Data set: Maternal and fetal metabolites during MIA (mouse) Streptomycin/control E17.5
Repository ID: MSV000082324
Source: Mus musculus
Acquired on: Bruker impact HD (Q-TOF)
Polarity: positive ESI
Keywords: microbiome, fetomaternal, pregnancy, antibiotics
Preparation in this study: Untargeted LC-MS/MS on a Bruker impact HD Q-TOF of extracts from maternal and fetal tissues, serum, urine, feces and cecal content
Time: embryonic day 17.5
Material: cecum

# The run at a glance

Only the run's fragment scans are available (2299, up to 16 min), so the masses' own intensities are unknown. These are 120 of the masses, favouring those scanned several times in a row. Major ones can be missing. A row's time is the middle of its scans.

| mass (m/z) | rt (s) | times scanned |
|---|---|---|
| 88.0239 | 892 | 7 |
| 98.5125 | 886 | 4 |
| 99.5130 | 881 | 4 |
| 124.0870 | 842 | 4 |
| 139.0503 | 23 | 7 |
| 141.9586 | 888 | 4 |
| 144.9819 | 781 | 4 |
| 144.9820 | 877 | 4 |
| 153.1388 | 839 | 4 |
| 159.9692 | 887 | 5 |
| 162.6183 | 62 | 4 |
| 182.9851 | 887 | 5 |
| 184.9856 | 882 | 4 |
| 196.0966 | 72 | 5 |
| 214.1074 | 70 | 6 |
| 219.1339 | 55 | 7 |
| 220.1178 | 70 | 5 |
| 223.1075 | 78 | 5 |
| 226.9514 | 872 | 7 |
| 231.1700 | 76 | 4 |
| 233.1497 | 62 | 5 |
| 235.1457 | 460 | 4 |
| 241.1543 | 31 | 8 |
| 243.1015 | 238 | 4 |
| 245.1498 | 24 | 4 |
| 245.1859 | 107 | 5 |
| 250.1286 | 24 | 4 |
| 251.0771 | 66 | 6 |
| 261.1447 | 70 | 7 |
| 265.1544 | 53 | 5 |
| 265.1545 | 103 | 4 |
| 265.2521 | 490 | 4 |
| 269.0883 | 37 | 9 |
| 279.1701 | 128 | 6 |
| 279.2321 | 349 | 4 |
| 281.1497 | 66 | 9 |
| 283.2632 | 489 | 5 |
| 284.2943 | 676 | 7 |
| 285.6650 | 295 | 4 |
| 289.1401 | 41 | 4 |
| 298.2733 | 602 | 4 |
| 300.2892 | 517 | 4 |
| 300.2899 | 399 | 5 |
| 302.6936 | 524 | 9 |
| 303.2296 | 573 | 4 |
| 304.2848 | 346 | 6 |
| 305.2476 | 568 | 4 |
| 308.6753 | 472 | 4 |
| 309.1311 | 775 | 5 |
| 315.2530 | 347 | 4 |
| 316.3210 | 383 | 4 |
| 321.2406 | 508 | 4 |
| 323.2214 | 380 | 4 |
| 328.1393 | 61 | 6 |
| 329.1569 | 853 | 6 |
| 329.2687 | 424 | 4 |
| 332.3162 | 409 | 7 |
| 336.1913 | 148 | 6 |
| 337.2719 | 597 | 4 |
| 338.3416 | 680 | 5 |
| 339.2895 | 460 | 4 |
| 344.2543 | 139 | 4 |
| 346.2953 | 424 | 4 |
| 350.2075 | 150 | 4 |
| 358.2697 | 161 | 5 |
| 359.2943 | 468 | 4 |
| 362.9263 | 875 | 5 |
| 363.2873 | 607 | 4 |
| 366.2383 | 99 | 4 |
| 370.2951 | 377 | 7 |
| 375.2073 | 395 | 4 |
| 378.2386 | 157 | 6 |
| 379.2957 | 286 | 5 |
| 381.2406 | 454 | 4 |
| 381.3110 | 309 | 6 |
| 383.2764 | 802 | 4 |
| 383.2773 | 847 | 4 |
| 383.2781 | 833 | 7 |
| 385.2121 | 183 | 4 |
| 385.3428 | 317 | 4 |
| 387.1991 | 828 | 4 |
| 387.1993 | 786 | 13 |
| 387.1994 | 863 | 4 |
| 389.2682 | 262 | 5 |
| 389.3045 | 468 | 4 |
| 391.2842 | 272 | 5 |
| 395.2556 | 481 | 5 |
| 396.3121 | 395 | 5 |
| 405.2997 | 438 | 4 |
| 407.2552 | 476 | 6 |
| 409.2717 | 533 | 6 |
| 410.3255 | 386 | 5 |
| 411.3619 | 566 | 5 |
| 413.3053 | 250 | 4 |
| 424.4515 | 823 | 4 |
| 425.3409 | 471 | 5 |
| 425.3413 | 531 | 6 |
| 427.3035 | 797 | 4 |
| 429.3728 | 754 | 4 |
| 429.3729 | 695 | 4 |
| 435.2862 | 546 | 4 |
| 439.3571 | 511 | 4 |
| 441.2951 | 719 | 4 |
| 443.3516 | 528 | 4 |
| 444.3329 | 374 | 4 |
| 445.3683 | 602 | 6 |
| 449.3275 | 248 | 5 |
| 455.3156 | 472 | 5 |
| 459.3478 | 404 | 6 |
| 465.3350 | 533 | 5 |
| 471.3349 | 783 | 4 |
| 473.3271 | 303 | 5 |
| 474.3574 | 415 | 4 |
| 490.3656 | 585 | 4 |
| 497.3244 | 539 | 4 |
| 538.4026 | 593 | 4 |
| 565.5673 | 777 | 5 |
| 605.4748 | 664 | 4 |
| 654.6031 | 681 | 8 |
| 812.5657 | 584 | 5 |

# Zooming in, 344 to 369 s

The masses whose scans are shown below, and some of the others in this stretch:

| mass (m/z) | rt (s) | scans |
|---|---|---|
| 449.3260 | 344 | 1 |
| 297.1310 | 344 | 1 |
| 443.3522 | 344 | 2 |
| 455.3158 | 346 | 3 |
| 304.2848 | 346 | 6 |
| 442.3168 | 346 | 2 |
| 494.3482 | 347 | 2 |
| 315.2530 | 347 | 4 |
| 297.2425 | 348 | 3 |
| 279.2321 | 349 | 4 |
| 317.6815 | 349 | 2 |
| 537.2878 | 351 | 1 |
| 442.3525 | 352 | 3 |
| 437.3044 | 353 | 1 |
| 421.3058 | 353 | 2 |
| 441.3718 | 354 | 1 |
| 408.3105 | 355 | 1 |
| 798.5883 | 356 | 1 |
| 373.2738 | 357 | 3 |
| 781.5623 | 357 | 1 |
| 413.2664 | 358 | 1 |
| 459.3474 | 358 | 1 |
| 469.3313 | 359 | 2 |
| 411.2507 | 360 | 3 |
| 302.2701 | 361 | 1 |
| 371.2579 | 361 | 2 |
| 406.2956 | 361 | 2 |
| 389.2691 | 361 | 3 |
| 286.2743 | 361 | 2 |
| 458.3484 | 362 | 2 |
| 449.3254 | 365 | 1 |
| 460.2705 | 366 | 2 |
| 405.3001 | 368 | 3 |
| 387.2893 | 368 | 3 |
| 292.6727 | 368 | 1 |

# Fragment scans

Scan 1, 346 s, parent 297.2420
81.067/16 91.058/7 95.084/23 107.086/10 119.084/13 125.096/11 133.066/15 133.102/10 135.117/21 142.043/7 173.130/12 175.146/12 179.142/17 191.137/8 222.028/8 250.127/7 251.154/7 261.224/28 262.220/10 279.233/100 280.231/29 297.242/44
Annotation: Ion formula C18H33O3+; adduct and structure open.
Annotated peaks: 297.242 = C18H33O3+ precursor; 279.233 = C18H31O2+ (H2O lost); 179.142 = C12H19O+; 135.117 = C10H15+; 133.102 = C10H13+; 133.066 = C9H9O+; 125.096 = C8H13O+; 119.084 = C9H11+; 107.086 = C8H11+

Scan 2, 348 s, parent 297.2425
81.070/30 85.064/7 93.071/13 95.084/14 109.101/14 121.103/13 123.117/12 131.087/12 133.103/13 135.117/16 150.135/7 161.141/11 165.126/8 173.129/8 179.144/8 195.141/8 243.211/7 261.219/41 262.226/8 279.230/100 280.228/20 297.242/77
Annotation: Ion formula C18H33O3+; adduct and structure open.
Annotated peaks: 297.242 = C18H33O3+ precursor; 279.230 = C18H31O2+ (H2O lost); 243.211 = C18H27+ (3 H2O lost); 179.144 = C12H19O+; 135.117 = C10H15+; 123.117 = C9H15+; 109.101 = C8H13+; 93.071 = C7H9+; 85.064 = C5H9O+; 81.070 = C6H9+

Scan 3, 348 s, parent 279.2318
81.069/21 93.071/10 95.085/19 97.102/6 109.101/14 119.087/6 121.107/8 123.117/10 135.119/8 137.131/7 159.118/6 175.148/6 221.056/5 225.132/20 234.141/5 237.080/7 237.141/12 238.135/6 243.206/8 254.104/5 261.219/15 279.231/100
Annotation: Ion formula C18H31O2+; adduct and structure open.

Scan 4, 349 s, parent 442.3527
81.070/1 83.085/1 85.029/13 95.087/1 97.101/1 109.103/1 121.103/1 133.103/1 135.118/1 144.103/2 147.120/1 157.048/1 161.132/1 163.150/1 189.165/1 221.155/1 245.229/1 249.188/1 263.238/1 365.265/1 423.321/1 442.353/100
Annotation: Level 3: CAR 18:1;O | C25H47NO5 | [M+H]+. The places of the oxygens and of any double bond are not determined.
Annotated peaks: 442.353 = C25H48NO5+ precursor; 263.238 = C18H31O+; 221.155 = C14H21O2+; 189.165 = C14H21+; 161.132 = C12H17+; 144.103 = C7H14NO2+; 97.101 = C7H13+; 85.029 = C4H5O2+; 83.085 = C6H11+; 81.070 = C6H9+

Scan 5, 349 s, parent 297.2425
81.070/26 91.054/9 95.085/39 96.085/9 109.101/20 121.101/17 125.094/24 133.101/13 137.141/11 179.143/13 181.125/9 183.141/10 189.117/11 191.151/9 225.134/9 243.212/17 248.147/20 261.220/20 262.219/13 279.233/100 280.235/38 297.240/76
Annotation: Ion formula C18H33O3+; adduct and structure open.
Annotated peaks: 297.240 = C18H33O3+ precursor; 279.233 = C18H31O2+ (H2O lost); 261.220 = C18H29O+ (2 H2O lost); 243.212 = C18H27+ (3 H2O lost); 179.143 = C12H19O+; 133.101 = C10H13+; 121.101 = C9H13+; 109.101 = C8H13+; 95.085 = C7H11+; 91.054 = C7H7+; 81.070 = C6H9+

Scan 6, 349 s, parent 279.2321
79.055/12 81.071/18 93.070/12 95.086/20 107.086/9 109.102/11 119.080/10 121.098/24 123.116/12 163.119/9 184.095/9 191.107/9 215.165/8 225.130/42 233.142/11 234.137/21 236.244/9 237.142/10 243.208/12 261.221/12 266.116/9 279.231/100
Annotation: Ion formula C18H31O2+; adduct and structure open.

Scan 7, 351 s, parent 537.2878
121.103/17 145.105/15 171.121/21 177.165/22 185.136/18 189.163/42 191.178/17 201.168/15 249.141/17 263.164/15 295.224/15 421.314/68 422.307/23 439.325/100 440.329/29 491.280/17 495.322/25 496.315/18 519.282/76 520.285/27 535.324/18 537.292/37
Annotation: Losses from the precursor: CH2O2 to 491.280.

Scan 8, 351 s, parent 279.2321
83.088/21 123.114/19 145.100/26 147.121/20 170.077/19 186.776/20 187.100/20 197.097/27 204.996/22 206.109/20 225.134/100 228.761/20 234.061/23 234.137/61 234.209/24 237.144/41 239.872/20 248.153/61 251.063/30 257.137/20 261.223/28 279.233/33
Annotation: Tentative composition C18H31O2+. Some main peaks are unassigned, so the spectrum may be mixed.

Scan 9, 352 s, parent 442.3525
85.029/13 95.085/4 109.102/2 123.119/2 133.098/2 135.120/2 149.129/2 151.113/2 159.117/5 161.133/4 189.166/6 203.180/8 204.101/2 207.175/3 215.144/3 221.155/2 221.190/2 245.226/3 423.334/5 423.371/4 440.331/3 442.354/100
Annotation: Level 3: CAR 18:1;O | C25H47NO5 | [M+H]+. Only the carbons, unsaturation and extra oxygens of the chain are known.
Annotated peaks: 442.354 = C25H48NO5+ precursor; 221.190 = C15H25O+; 221.155 = C14H21O2+; 215.144 = C15H19O+; 207.175 = C14H23O+; 204.101 = C12H14NO2+; 203.180 = C15H23+; 161.133 = C12H17+; 159.117 = C12H15+; 151.113 = C10H15O+; 109.102 = C8H13+; 95.085 = C7H11+; 85.029 = C4H5O2+

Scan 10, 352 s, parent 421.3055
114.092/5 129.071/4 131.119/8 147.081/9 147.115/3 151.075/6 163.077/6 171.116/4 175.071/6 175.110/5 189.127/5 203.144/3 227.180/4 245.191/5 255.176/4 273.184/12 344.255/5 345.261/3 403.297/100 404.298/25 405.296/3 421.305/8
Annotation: Ion formula C24H41N2O4+; adduct and structure open.
Annotated peaks: 421.305 = C24H41N2O4+ precursor; 403.297 = C24H39N2O3+ (H2O lost); 273.184 = C18H25O2+; 245.191 = C17H25O+; 227.180 = C17H23+; 189.127 = C13H17O+; 175.071 = C6H11N2O4+; 171.116 = C13H15+; 151.075 = C9H11O2+; 147.081 = C10H11O+; 131.119 = C6H15N2O+; 114.092 = C6H12NO+

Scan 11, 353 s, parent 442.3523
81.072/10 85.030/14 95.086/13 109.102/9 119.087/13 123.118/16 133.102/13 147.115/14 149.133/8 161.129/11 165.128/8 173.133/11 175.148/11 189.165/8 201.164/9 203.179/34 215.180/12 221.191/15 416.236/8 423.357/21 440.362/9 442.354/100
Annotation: Likely the lipid CAR 18:1;O (C25H47NO5, [M+H]+). This scan alone may not settle the call.
Annotated peaks: 442.354 = C25H48NO5+ precursor; 221.191 = C15H25O+; 215.180 = C16H23+; 203.179 = C15H23+; 201.164 = C15H21+; 189.165 = C14H21+; 175.148 = C13H19+; 173.133 = C13H17+; 165.128 = C11H17O+; 149.133 = C11H17+; 133.102 = C10H13+; 123.118 = C9H15+; 119.087 = C9H11+; 109.102 = C8H13+; 95.086 = C7H11+; 85.030 = C4H5O2+

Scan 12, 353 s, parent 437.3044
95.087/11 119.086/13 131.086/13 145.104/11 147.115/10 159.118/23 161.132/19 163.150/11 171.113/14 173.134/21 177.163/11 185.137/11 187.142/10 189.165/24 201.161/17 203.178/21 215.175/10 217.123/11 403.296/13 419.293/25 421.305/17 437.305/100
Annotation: Tentative composition C29H41O3+.
Annotated peaks: 437.305 = C29H41O3+ precursor; 419.293 = C29H39O2+ (H2O lost); 217.123 = C14H17O2+; 203.178 = C15H23+; 189.165 = C14H21+; 177.163 = C13H21+; 173.134 = C13H17+; 161.132 = C12H17+; 159.118 = C12H15+; 131.086 = C10H11+; 119.086 = C9H11+; 95.087 = C7H11+

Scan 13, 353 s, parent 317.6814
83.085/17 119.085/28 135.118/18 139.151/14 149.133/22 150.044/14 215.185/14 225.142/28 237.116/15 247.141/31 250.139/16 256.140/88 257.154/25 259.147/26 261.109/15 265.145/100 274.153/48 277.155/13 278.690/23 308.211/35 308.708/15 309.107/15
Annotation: Small ions: 83.085 C6H11+.

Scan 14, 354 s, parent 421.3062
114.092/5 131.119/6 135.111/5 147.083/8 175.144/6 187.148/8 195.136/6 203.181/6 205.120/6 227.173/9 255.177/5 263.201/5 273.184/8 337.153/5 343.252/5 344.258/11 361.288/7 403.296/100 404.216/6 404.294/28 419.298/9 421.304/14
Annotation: Tentative composition C24H41N2O4+.
Annotated peaks: 403.296 = C24H39N2O3+ (H2O lost); 361.288 = C22H37N2O2+ (C2H4O2 lost); 344.258 = C22H34NO2+ (C2H7NO2 lost); 273.184 = C18H25O2+; 263.201 = C17H27O2+; 205.120 = C8H17N2O4+; 203.181 = C15H23+; 187.148 = C14H19+; 175.144 = C8H19N2O2+; 131.119 = C6H15N2O+; 114.092 = C6H12NO+

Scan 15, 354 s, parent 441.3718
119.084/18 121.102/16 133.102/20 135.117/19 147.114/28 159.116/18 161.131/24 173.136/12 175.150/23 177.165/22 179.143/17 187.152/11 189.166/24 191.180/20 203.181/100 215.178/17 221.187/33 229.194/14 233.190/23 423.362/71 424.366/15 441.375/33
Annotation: Ion formula C30H49O2+; adduct and structure open.
Annotated peaks: 441.375 = C30H49O2+ precursor; 423.362 = C30H47O+ (H2O lost); 233.190 = C16H25O+; 229.194 = C17H25+; 215.178 = C16H23+; 203.181 = C15H23+; 191.180 = C14H23+; 179.143 = C12H19O+; 177.165 = C13H21+; 159.116 = C12H15+; 135.117 = C10H15+; 133.102 = C10H13+; 121.102 = C9H13+

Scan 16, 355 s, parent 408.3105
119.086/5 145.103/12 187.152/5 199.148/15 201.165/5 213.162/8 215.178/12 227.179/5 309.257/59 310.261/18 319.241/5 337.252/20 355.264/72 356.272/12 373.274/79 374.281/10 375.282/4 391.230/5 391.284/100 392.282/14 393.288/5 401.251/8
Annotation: Tentative: 12-Ketolithocholic acid (C24H38O4, [M+NH4]+), CC(CCC(=O)O)C1CCC2C3CCC4CC(O)CCC4(C)C3CC(=O)C12C, or a close isomer.
Annotated peaks: 391.284 = C24H39O4+ (NH3 lost); 373.274 = C24H37O3+ (H2O + NH3 lost); 355.264 = C24H35O2+ (2 H2O + NH3 lost); 337.252 = C24H33O+; 309.257 = C23H33+

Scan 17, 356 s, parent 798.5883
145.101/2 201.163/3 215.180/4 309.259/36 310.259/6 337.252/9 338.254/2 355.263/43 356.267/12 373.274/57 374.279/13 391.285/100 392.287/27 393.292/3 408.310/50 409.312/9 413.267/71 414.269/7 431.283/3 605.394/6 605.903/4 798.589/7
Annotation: Comes out with scan 16, and together they fit one molecule, C24H38O4, as [M+NH4]+ there and [2M+NH4]+ here. The ion is then C48H80NO8+.
Annotated peaks: 798.589 = C48H80NO8+ precursor; 413.267 = C26H37O4+; 408.310 = C24H42NO4+; 391.285 = C24H39O4+; 373.274 = C24H37O3+; 355.263 = C24H35O2+; 337.252 = C24H33O+; 309.259 = C23H33+

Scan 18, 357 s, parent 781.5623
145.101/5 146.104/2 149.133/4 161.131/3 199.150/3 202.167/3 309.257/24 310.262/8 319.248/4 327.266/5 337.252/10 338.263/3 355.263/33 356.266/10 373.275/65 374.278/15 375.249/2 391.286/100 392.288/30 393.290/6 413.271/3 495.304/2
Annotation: Elutes with scan 16, and together they fit one molecule, C24H38O4, as [M+NH4]+ there and [2M+H]+ here. That would make the ion C48H77O8+.
Annotated peaks: 391.286 = C24H39O4+; 373.275 = C24H37O3+; 355.263 = C24H35O2+; 337.252 = C24H33O+; 309.257 = C23H33+; 145.101 = C11H13+

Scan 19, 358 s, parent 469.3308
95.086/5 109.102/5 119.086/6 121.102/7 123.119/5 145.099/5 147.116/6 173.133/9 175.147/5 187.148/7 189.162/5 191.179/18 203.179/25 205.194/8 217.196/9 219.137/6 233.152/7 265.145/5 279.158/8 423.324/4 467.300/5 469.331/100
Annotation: Ion formula C30H45O4+; adduct and structure open.
Annotated peaks: 469.331 = C30H45O4+ precursor; 423.324 = C29H43O2+ (CH2O2 lost); 279.158 = C16H23O4+; 265.145 = C15H21O4+; 233.152 = C15H21O2+; 219.137 = C14H19O2+; 217.196 = C16H25+; 205.194 = C15H25+; 203.179 = C15H23+; 191.179 = C14H23+; 187.148 = C14H19+; 175.147 = C13H19+; 173.133 = C13H17+; 147.116 = C11H15+; 121.102 = C9H13+; 119.086 = C9H11+; 109.102 = C8H13+; 95.086 = C7H11+

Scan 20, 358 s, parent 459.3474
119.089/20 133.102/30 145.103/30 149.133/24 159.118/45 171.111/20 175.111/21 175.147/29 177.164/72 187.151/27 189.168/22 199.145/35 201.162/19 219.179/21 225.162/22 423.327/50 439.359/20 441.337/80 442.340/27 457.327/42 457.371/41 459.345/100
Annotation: Ion formula C29H47O4+; adduct and structure open.

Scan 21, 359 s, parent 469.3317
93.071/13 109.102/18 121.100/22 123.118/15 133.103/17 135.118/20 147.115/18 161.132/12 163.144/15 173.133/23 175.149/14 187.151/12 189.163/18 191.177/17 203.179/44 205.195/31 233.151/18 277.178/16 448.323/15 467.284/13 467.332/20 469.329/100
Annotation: Tentative composition C30H45O4+.

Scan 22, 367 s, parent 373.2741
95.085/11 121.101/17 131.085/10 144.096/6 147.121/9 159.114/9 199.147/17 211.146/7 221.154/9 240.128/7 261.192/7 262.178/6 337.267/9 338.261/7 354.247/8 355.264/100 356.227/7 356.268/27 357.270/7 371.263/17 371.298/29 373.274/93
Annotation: Ion formula C24H37O3+; adduct and structure open.
Annotated peaks: 373.274 = C24H37O3+ precursor; 355.264 = C24H35O2+ (H2O lost); 221.154 = C14H21O2+; 199.147 = C15H19+; 131.085 = C10H11+; 121.101 = C9H13+; 95.085 = C7H11+

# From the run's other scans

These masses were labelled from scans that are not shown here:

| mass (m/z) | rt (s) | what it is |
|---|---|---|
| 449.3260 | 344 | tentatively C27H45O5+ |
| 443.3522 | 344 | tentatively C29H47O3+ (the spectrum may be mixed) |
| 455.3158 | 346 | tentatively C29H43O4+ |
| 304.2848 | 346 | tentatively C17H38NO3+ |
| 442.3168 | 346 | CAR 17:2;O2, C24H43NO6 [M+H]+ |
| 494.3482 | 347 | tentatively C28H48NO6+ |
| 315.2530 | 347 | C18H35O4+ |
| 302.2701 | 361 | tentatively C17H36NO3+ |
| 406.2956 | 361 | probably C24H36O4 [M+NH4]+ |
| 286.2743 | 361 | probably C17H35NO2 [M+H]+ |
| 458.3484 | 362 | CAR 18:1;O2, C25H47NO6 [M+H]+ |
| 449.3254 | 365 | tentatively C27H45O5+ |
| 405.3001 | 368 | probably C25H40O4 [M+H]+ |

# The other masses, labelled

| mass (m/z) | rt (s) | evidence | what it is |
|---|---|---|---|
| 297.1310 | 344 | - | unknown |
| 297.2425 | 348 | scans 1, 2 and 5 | C18H33O3+ |
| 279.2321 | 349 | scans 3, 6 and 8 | probably C18H31O2+ |
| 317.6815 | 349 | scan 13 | unknown |
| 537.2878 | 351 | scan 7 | unknown |
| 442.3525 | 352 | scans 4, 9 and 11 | CAR 18:1;O, C25H47NO5 [M+H]+ |
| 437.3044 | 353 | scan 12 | tentatively C29H41O3+ |
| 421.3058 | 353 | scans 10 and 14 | C24H41N2O4+ |
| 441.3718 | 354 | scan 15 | C30H49O2+ |
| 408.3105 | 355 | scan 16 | tentatively 12-Ketolithocholic acid or an isomer, C24H38O4 [M+NH4]+ |
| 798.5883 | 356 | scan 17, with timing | probably [2M+NH4]+ of the molecule that gives 408.3105 (tentatively 12-Ketolithocholic acid or an isomer) |
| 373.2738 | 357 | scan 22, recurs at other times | C24H37O3+ (perhaps background, or a peak's tail) |
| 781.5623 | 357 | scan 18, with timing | probably [2M+H]+ of the molecule that gives 408.3105 (tentatively 12-Ketolithocholic acid or an isomer) |
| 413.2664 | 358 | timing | probably [M+Na]+ of the molecule that gives 408.3105 (tentatively 12-Ketolithocholic acid or an isomer) |
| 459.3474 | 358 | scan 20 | probably C29H47O4+ |
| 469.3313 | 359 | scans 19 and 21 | C30H45O4+ |
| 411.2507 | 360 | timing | probably [M+Na]+ of the molecule that gives 406.2956 (C24H36O4) |
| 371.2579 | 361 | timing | probably [M+H-H2O]+ of the molecule that gives 406.2956 (C24H36O4) |
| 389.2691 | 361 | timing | probably [M+H]+ of the molecule that gives 406.2956 (C24H36O4) |
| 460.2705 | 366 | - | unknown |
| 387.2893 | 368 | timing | probably [M+H-H2O]+ of the molecule that gives 405.3001 (C25H40O4) |
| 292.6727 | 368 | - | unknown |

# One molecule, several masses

- At 355 s, 4 masses probably come from one molecule, tentatively 12-Ketolithocholic acid or an isomer (C24H38O4): 408.3105 [M+NH4]+, 413.2664 [M+Na]+, 781.5623 [2M+H]+ and 798.5883 [2M+NH4]+.
- At 361 s, 4 masses probably come from one molecule, C24H36O4: 406.2956 [M+NH4]+, 389.2691 [M+H]+, 411.2507 [M+Na]+ and 371.2579 [M+H-H2O]+.
- At 368 s, 2 masses probably come from one molecule, C25H40O4: 405.3001 [M+H]+ and 387.2893 [M+H-H2O]+.